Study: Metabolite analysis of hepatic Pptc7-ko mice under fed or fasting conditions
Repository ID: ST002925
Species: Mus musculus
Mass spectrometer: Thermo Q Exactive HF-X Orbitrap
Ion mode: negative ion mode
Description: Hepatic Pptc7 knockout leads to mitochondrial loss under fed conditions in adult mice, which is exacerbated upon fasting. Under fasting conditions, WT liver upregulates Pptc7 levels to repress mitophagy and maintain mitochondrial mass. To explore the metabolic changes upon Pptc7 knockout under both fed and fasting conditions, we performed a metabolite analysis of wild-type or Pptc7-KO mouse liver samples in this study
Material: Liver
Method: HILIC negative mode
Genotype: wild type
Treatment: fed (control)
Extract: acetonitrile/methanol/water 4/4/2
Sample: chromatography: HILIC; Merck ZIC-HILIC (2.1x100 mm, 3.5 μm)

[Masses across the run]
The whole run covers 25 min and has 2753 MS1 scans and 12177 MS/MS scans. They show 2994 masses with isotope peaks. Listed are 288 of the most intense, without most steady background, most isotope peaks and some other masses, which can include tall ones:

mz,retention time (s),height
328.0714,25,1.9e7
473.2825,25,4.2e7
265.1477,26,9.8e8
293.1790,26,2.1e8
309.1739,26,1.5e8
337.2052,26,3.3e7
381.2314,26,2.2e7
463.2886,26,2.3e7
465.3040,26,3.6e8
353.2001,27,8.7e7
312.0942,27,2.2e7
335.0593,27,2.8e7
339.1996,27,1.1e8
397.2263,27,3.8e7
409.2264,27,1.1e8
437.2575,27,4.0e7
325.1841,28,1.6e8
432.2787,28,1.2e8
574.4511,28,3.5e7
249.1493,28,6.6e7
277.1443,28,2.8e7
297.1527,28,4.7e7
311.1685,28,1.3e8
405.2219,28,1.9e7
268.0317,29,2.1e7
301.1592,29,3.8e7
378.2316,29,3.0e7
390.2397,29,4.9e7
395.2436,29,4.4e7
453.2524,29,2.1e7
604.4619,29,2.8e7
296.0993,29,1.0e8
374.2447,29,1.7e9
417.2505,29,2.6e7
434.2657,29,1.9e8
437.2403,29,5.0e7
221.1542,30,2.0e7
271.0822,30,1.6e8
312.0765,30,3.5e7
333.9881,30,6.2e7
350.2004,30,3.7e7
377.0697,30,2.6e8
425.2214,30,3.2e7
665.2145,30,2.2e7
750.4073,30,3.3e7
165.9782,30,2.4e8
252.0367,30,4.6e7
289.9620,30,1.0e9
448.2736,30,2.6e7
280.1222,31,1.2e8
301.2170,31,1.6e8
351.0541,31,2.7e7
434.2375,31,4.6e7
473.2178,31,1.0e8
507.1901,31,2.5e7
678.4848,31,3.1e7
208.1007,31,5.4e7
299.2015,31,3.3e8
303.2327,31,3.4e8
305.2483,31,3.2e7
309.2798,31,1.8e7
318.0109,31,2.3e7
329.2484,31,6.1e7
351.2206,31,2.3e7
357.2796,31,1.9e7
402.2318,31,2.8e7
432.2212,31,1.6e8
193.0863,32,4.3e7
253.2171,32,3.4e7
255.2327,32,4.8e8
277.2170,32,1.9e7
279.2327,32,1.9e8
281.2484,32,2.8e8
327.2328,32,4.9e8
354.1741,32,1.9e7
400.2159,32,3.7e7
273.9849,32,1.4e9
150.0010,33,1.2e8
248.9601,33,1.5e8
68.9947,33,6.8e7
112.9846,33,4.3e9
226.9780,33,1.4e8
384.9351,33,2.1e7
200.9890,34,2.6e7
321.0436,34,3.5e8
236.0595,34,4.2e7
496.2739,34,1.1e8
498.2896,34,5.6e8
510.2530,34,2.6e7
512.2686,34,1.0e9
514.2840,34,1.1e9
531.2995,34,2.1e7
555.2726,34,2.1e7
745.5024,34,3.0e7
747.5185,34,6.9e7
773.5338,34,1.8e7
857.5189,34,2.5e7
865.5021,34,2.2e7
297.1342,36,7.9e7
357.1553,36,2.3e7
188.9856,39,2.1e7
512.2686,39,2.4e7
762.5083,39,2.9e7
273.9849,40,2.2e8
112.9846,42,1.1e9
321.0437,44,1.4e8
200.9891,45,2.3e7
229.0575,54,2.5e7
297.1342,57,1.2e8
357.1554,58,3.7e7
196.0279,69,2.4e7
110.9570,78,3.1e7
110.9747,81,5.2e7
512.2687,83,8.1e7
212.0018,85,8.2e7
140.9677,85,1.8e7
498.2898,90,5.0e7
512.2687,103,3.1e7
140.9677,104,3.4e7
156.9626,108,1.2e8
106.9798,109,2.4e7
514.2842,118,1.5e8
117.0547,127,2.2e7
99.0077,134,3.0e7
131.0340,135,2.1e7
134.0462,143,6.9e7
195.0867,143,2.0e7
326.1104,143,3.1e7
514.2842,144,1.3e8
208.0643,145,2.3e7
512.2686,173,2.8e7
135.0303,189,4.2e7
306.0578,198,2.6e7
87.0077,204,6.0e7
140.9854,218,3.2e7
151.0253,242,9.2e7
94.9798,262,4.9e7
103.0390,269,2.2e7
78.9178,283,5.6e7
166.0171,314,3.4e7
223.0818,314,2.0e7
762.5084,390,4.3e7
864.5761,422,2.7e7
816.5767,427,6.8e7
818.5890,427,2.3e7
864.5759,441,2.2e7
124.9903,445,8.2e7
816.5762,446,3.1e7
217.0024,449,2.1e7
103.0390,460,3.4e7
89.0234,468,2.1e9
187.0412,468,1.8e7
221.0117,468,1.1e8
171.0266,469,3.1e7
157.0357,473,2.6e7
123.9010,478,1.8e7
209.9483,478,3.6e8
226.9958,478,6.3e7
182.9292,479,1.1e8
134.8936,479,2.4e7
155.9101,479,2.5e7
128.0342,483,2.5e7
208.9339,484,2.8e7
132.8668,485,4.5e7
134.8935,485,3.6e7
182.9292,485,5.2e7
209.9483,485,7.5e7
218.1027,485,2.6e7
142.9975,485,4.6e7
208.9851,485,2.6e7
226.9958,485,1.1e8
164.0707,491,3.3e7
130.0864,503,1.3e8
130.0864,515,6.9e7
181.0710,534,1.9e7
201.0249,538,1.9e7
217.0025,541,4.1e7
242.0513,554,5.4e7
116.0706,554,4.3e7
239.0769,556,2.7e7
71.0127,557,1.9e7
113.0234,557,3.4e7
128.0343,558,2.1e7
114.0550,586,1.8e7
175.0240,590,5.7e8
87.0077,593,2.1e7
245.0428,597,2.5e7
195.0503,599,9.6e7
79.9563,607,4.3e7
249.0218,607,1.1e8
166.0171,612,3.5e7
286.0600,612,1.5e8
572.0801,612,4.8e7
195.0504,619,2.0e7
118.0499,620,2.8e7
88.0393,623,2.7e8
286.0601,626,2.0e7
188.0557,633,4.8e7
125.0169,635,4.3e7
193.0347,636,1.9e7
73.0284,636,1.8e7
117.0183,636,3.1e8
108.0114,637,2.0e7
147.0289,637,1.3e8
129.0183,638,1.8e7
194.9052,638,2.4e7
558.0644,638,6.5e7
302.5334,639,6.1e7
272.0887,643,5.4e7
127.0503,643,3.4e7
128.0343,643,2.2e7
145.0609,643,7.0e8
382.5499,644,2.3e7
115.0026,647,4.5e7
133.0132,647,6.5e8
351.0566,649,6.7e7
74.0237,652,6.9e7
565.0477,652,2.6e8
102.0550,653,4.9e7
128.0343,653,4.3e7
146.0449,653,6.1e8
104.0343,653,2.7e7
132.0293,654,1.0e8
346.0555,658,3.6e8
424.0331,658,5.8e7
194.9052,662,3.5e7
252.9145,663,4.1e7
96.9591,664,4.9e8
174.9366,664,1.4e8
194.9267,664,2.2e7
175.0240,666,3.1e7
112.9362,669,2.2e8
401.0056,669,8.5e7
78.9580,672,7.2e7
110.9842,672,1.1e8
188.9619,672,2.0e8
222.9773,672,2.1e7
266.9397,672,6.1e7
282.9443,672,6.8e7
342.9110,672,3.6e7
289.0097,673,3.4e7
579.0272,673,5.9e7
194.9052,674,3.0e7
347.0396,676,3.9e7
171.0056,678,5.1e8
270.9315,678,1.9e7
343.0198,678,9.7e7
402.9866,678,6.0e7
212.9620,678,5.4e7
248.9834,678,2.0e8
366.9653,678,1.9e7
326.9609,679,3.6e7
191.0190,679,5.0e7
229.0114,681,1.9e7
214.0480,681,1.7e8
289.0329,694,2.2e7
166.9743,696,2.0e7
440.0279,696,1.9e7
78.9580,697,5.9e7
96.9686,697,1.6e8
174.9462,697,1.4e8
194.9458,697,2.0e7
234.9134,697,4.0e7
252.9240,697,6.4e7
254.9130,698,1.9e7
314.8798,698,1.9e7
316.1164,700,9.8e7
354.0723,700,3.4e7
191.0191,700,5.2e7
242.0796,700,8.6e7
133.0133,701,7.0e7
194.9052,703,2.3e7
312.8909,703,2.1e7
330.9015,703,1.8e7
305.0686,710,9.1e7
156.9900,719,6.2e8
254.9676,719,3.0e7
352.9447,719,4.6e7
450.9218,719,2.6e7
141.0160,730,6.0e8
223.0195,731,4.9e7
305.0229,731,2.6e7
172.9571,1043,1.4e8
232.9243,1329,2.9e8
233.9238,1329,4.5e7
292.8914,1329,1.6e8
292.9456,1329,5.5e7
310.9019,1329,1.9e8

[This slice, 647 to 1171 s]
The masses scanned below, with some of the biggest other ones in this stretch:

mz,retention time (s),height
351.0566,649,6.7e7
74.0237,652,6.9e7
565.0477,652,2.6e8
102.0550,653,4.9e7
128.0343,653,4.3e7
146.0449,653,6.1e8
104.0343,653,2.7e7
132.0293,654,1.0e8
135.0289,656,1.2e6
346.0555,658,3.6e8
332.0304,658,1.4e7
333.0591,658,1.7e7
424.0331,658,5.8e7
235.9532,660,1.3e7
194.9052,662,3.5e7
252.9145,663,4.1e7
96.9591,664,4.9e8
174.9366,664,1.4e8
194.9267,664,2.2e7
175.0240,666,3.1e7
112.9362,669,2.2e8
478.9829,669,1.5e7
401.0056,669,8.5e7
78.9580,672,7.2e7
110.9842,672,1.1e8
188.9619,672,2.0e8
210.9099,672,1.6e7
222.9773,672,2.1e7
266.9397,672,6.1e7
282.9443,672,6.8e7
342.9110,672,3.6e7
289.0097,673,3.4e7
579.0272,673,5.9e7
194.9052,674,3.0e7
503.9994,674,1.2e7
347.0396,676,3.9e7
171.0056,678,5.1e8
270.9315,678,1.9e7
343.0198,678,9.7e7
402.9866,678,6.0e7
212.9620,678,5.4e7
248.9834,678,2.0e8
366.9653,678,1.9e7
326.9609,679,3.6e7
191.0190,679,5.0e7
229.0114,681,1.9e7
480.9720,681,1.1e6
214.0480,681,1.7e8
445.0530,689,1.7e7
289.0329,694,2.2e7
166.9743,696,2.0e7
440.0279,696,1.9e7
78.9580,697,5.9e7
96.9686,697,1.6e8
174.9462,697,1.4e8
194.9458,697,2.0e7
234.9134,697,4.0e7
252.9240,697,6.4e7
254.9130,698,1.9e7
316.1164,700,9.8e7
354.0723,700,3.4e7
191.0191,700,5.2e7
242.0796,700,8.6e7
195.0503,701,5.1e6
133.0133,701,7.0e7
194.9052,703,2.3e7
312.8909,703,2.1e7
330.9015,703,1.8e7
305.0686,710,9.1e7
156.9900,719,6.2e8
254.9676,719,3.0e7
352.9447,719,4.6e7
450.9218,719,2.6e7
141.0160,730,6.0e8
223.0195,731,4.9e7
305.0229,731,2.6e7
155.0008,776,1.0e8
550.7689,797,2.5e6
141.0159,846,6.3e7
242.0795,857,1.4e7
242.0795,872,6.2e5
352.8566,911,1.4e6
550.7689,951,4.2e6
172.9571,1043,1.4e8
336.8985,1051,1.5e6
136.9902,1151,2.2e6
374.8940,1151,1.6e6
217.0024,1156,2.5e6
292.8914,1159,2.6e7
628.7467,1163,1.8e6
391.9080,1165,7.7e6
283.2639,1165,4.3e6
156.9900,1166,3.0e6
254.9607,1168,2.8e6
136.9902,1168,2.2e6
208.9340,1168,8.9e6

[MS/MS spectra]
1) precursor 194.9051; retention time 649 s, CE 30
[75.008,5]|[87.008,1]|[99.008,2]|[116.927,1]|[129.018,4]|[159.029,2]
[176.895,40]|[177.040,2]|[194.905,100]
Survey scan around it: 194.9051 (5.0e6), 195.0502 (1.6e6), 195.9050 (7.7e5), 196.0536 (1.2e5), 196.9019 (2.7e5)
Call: Reads as inorganic or metal-containing ion. A better scan would help confirm this.

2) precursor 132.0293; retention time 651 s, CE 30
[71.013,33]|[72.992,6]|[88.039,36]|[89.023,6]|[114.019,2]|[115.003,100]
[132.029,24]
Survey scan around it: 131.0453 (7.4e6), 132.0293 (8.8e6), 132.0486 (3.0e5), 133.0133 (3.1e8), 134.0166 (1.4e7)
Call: Tentatively Aspartic acid, NC(CC(=O)O)C(=O)O or a related isomer (C4H7NO4, [M-H]-).
Candidates for C4H7NO4 [M-H]-, with the chance of each:
  Aspartic acid, NC(CC(=O)O)C(=O)O, p=48%
  4-amino-2-hydroxy-4-oxobutanoic acid, NC(=O)CC(O)C(=O)O, p=9%
  none of these, p=43%
Peak assignments:
  71.013 = C3H3O2- loss of CH3NO2
  72.992 = C2HO3- loss of C2H5NO
  88.039 = C3H6NO2- loss of CO2
  89.023 = C3H5O3- loss of HNCO
  115.003 = C4H3O4- loss of NH3
  132.029 = C4H6NO4- precursor

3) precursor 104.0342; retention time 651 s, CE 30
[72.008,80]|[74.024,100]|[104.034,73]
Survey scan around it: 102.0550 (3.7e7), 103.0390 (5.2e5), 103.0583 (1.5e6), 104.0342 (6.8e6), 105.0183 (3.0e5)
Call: Precursor loses CH2O to 74.024, CH4O to 72.008. No formula scored well. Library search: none.

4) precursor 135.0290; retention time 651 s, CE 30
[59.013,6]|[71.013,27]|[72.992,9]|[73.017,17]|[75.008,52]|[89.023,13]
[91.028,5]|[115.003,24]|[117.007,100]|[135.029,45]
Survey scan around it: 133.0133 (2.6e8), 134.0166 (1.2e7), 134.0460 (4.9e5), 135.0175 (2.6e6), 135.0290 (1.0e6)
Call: The ion is C4H7O5-. The spectrum may be mixed.

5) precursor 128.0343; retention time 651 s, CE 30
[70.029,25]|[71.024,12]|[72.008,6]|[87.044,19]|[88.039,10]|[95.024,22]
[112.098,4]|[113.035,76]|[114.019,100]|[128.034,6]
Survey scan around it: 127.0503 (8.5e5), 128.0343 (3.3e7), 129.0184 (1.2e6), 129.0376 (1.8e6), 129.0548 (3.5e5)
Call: Ion formula probably C5H6NO3-. Much of the strong signal is not assigned to this ion.

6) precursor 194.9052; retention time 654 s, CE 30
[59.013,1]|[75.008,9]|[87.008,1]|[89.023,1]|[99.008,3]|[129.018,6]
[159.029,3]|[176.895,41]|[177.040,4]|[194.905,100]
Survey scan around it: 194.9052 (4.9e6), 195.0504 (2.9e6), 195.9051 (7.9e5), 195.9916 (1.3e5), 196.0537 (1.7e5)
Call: No formula scored well. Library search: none.

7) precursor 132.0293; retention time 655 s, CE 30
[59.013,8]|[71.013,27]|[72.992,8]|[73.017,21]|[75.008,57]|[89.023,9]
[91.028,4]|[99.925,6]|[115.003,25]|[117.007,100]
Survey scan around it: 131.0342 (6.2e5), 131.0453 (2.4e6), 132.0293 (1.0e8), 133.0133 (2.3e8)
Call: [M-H]- of C4H7NO4, probably Aspartic acid, NC(CC(=O)O)C(=O)O. Likely class: Carboxylic acids and derivatives. A better scan would help confirm this.
Candidates for C4H7NO4 [M-H]-, with the chance of each:
  Aspartic acid, NC(CC(=O)O)C(=O)O, p=85%
  none of these, p=15%
Peak assignments:
  59.013 = C2H3O2- acetate or sugar cross-ring ion
  71.013 = C3H3O2- loss of CH3NO2
  72.992 = C2HO3- loss of C2H5NO
  75.008 = C2H3O3- loss of C2H3NO
  89.023 = C3H5O3- loss of HNCO
  115.003 = C4H3O4- loss of NH3

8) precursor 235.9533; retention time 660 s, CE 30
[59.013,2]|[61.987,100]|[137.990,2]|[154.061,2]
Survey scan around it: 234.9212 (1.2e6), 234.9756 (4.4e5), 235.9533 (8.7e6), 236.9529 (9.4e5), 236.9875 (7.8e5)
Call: Reads as inorganic or metal-containing ion. A better scan would help confirm this.

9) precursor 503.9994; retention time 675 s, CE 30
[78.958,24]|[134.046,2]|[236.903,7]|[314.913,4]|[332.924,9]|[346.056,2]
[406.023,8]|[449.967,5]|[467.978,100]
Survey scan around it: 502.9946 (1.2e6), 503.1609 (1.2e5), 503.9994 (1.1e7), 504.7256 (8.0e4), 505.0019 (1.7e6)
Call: Reads as inorganic or metal-containing ion.

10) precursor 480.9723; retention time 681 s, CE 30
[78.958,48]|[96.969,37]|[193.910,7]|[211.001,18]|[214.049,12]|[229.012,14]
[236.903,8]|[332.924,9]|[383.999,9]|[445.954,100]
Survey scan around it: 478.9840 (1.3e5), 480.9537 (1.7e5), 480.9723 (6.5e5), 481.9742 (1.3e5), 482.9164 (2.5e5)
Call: Reads as inorganic or metal-containing ion.

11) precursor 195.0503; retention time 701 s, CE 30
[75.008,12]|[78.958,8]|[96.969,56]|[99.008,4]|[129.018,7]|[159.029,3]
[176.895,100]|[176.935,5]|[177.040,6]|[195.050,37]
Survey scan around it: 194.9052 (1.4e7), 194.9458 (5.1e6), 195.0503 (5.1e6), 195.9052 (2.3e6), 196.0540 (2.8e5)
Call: Ion formula probably C6H11O7-. This spectrum alone may not be enough to confirm it. The spectrum may be mixed.

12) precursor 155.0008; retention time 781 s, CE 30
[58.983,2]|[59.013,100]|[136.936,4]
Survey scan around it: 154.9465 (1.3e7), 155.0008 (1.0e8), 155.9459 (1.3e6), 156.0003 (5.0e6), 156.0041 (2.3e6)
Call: Ion formula probably C3H7O5S-. Another ion of the same compound would help confirm this.
Peak assignments:
  59.013 = C2H3O2- loss of CH4O3S

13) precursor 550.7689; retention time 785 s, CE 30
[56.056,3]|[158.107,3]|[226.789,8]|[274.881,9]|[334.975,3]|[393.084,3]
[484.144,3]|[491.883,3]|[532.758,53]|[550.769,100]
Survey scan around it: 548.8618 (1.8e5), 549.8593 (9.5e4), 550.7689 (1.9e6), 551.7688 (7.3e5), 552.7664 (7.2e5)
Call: Reads as inorganic or metal-containing ion.

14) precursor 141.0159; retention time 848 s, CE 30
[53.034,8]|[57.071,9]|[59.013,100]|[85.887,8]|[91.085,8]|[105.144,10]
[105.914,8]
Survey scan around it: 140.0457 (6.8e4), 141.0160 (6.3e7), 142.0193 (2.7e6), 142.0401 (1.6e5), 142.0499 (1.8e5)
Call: No formula scored well. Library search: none.

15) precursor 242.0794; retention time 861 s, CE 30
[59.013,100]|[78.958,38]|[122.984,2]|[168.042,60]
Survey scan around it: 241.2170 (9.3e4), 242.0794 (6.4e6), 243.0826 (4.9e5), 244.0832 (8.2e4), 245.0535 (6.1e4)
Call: The ion is C7H17NO6P-.
Peak assignments:
  59.013 = C2H3O2-
  78.958 = O3P-
  168.042 = C4H11NO4P- loss of C3H6O2

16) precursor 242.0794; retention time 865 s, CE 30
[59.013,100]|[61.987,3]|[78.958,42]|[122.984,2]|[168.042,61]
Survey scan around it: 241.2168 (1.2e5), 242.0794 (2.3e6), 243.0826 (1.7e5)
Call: The ion is C7H17NO6P-.
Peak assignments:
  59.013 = C2H3O2-
  78.958 = O3P-
  168.042 = C4H11NO4P- loss of C3H6O2

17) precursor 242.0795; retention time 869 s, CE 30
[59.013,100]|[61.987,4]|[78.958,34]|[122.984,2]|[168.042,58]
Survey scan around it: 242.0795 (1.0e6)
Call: The ion is C7H17NO6P-.
Peak assignments:
  59.013 = C2H3O2-
  78.958 = O3P-
  168.042 = C4H11NO4P- loss of C3H6O2

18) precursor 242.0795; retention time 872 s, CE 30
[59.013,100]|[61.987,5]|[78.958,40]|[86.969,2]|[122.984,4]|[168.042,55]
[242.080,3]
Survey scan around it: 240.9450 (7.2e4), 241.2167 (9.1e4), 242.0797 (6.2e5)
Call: The ion is C7H17NO6P-.
Peak assignments:
  59.013 = C2H3O2-
  78.958 = O3P-
  168.042 = C4H11NO4P- loss of C3H6O2
  242.080 = C7H17NO6P- precursor

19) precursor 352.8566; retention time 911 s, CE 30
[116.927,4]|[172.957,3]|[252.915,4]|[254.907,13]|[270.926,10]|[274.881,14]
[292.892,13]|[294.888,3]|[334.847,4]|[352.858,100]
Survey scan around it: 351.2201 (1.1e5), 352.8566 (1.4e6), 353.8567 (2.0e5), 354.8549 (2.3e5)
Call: Reads as inorganic or metal-containing ion.

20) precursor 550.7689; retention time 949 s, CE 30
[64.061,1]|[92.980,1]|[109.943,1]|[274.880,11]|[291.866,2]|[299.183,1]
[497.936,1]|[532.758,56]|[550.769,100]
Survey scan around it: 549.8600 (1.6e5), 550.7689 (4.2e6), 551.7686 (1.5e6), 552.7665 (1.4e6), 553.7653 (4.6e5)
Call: Reads as inorganic or metal-containing ion.

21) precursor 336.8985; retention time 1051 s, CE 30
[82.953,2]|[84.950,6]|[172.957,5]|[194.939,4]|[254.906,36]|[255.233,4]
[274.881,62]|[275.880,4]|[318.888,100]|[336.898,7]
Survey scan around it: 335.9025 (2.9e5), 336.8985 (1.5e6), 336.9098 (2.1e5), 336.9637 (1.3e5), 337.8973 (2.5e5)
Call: Reads as inorganic or metal-containing ion.

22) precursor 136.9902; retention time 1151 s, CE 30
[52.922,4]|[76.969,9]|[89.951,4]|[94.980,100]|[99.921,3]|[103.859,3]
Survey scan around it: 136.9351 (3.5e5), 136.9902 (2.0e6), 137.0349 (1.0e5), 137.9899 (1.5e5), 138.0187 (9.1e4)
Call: Reads as inorganic or metal-containing ion. A better scan would help confirm this.

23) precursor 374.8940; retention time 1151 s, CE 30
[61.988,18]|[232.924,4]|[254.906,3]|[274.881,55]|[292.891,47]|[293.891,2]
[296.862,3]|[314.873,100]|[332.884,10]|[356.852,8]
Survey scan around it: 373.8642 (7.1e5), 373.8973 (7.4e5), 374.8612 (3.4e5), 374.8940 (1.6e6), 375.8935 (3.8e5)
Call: Reads as inorganic or metal-containing ion.

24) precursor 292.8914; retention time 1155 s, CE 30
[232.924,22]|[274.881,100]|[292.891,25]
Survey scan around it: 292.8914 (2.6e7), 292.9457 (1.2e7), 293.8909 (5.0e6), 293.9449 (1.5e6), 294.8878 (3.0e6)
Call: Reads as inorganic or metal-containing ion. A better scan would help confirm this.

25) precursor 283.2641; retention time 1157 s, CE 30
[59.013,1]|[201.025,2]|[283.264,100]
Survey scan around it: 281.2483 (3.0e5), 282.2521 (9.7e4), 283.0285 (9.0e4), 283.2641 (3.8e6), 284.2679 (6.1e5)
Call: The ion is C18H35O2-.

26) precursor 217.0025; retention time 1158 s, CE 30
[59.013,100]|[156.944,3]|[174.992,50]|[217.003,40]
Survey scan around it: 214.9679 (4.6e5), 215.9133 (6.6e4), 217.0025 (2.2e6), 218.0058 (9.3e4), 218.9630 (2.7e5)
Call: Precursor loses C2H2O to 174.992. Candidate ion formulas, none certain: C4H11O6P2- 0.44. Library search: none.

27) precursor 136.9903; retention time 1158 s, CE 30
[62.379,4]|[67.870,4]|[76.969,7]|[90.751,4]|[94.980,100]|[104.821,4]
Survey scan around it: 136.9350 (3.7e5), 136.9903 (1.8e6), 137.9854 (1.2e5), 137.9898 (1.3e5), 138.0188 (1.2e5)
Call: Reads as inorganic or metal-containing ion. A better scan would help confirm this.

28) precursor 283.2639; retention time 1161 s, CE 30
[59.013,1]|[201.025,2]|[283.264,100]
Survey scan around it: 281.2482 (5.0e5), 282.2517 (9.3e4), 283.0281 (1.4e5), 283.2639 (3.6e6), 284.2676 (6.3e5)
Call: The ion is C18H35O2-.

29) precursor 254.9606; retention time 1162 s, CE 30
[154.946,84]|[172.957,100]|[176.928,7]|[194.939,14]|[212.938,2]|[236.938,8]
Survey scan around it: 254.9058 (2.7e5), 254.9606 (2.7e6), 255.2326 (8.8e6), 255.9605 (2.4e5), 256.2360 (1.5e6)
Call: Reads as inorganic or metal-containing ion. The spectrum may be mixed.

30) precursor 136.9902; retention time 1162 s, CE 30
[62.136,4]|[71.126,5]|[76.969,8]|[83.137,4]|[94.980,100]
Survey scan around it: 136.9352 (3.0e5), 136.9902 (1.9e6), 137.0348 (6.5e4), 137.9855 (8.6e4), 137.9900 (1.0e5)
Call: Reads as inorganic or metal-containing ion. A better scan would help confirm this.

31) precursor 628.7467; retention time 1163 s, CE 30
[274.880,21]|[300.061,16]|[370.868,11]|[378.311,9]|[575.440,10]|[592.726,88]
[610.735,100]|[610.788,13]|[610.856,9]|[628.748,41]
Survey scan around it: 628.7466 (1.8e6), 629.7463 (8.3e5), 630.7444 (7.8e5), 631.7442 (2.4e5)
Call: Reads as inorganic or metal-containing ion.

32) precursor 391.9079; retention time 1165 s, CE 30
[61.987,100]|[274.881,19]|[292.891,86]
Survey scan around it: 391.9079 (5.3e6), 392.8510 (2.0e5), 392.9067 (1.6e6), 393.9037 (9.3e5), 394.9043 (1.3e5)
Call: Reads as inorganic or metal-containing ion.

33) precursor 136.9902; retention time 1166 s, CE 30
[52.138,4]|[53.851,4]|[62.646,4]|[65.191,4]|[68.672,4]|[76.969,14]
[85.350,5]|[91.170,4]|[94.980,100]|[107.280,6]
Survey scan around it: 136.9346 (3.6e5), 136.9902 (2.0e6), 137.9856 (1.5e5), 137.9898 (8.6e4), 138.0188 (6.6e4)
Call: Reads as inorganic or metal-containing ion. A better scan would help confirm this.

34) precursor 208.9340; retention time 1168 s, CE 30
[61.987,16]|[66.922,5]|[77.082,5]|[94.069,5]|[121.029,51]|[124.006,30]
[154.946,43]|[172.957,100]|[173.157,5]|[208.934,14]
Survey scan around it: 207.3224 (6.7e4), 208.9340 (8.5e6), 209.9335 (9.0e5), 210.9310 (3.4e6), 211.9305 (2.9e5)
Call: Reads as metal adduct ion.

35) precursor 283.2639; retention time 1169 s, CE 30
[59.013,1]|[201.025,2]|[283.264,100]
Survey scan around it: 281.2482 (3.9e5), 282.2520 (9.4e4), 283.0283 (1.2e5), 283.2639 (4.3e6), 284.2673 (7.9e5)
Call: The ion is C18H35O2-.

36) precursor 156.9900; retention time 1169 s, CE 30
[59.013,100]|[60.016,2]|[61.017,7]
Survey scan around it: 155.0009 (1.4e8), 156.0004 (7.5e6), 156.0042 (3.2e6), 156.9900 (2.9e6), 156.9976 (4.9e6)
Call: Precursor loses H3PO4 to 59.013. No formula scored well. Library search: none. The spectrum may be mixed.

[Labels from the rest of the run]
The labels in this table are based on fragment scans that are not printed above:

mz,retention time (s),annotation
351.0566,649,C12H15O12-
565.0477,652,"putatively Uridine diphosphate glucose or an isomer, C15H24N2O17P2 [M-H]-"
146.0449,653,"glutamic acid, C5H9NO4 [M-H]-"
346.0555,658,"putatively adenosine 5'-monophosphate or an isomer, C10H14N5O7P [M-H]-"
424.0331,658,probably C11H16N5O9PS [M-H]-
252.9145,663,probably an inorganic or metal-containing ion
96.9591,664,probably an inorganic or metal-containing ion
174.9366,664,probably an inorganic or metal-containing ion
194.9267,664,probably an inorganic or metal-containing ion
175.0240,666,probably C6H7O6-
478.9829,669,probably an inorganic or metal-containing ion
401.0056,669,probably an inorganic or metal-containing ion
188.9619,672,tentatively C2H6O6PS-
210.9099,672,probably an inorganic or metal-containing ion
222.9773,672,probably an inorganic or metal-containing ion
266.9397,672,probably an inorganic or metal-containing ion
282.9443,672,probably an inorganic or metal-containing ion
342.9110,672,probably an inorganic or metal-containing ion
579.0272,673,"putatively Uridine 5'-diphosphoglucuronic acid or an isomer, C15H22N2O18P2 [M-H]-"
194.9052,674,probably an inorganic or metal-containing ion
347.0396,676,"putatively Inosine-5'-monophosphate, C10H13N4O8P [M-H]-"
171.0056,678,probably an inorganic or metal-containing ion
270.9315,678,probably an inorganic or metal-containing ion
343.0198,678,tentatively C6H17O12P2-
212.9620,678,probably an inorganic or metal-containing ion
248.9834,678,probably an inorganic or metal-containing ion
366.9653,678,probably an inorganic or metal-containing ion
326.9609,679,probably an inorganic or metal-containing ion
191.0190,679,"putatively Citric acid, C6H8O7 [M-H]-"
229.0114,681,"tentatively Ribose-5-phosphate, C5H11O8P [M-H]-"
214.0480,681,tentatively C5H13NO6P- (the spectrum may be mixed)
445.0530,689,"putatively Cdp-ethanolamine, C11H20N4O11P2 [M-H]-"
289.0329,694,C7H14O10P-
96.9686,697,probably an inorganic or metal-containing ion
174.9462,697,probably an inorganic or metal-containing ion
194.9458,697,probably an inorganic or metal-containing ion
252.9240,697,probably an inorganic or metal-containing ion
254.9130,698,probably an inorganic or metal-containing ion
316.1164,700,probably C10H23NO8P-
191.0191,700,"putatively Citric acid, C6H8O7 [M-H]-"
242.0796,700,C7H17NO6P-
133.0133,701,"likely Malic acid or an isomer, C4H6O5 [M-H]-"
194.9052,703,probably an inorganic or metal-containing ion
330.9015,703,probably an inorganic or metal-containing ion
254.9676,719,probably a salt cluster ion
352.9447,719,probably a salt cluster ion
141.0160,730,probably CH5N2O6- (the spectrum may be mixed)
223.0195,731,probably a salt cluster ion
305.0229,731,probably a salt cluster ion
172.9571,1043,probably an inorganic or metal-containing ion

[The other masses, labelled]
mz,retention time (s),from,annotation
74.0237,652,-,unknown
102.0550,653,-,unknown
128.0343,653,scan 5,tentatively C5H6NO3- (the spectrum may be mixed)
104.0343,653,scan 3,unknown
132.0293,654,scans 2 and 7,"likely Aspartic acid, C4H7NO4 [M-H]-"
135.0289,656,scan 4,probably C4H7O5- (the spectrum may be mixed)
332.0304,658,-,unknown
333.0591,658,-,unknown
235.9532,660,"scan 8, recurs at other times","probably an inorganic or metal-containing ion (perhaps background, or a peak's tail)"
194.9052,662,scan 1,probably an inorganic or metal-containing ion
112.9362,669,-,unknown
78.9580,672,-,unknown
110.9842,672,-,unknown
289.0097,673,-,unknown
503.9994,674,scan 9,probably an inorganic or metal-containing ion
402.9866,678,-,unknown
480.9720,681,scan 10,probably an inorganic or metal-containing ion
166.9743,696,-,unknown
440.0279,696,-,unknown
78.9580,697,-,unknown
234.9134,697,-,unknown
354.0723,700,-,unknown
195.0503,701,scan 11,tentatively C6H11O7- (the spectrum may be mixed)
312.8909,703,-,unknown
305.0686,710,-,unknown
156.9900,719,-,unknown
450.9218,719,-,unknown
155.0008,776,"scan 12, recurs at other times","tentatively C3H7O5S- (perhaps background, or a peak's tail)"
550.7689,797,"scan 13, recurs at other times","probably an inorganic or metal-containing ion (perhaps background, or a peak's tail)"
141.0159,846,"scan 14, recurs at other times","unknown (perhaps background, or a peak's tail)"
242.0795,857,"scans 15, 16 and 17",C7H17NO6P-
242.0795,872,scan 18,C7H17NO6P-
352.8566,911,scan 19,probably an inorganic or metal-containing ion
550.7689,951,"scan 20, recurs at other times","probably an inorganic or metal-containing ion (perhaps background, or a peak's tail)"
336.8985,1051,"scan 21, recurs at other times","probably an inorganic or metal-containing ion (perhaps background, or a peak's tail)"
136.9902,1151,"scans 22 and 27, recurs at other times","probably an inorganic or metal-containing ion (perhaps background, or a peak's tail)"
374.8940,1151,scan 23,probably an inorganic or metal-containing ion
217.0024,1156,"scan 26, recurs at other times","unknown (perhaps background, or a peak's tail)"
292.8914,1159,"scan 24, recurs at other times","probably an inorganic or metal-containing ion (perhaps background, or a peak's tail)"
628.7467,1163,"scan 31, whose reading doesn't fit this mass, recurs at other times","unknown (perhaps background, or a peak's tail)"
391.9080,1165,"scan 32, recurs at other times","probably an inorganic or metal-containing ion (perhaps background, or a peak's tail)"
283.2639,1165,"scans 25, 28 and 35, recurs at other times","probably C18H35O2- (perhaps background, or a peak's tail)"
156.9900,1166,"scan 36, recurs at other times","unknown (perhaps background, or a peak's tail)"
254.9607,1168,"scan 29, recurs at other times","probably an inorganic or metal-containing ion (perhaps background, or a peak's tail)"
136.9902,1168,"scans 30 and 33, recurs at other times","probably an inorganic or metal-containing ion (perhaps background, or a peak's tail)"
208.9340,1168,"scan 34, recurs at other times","probably a metal adduct ion (perhaps background, or a peak's tail)"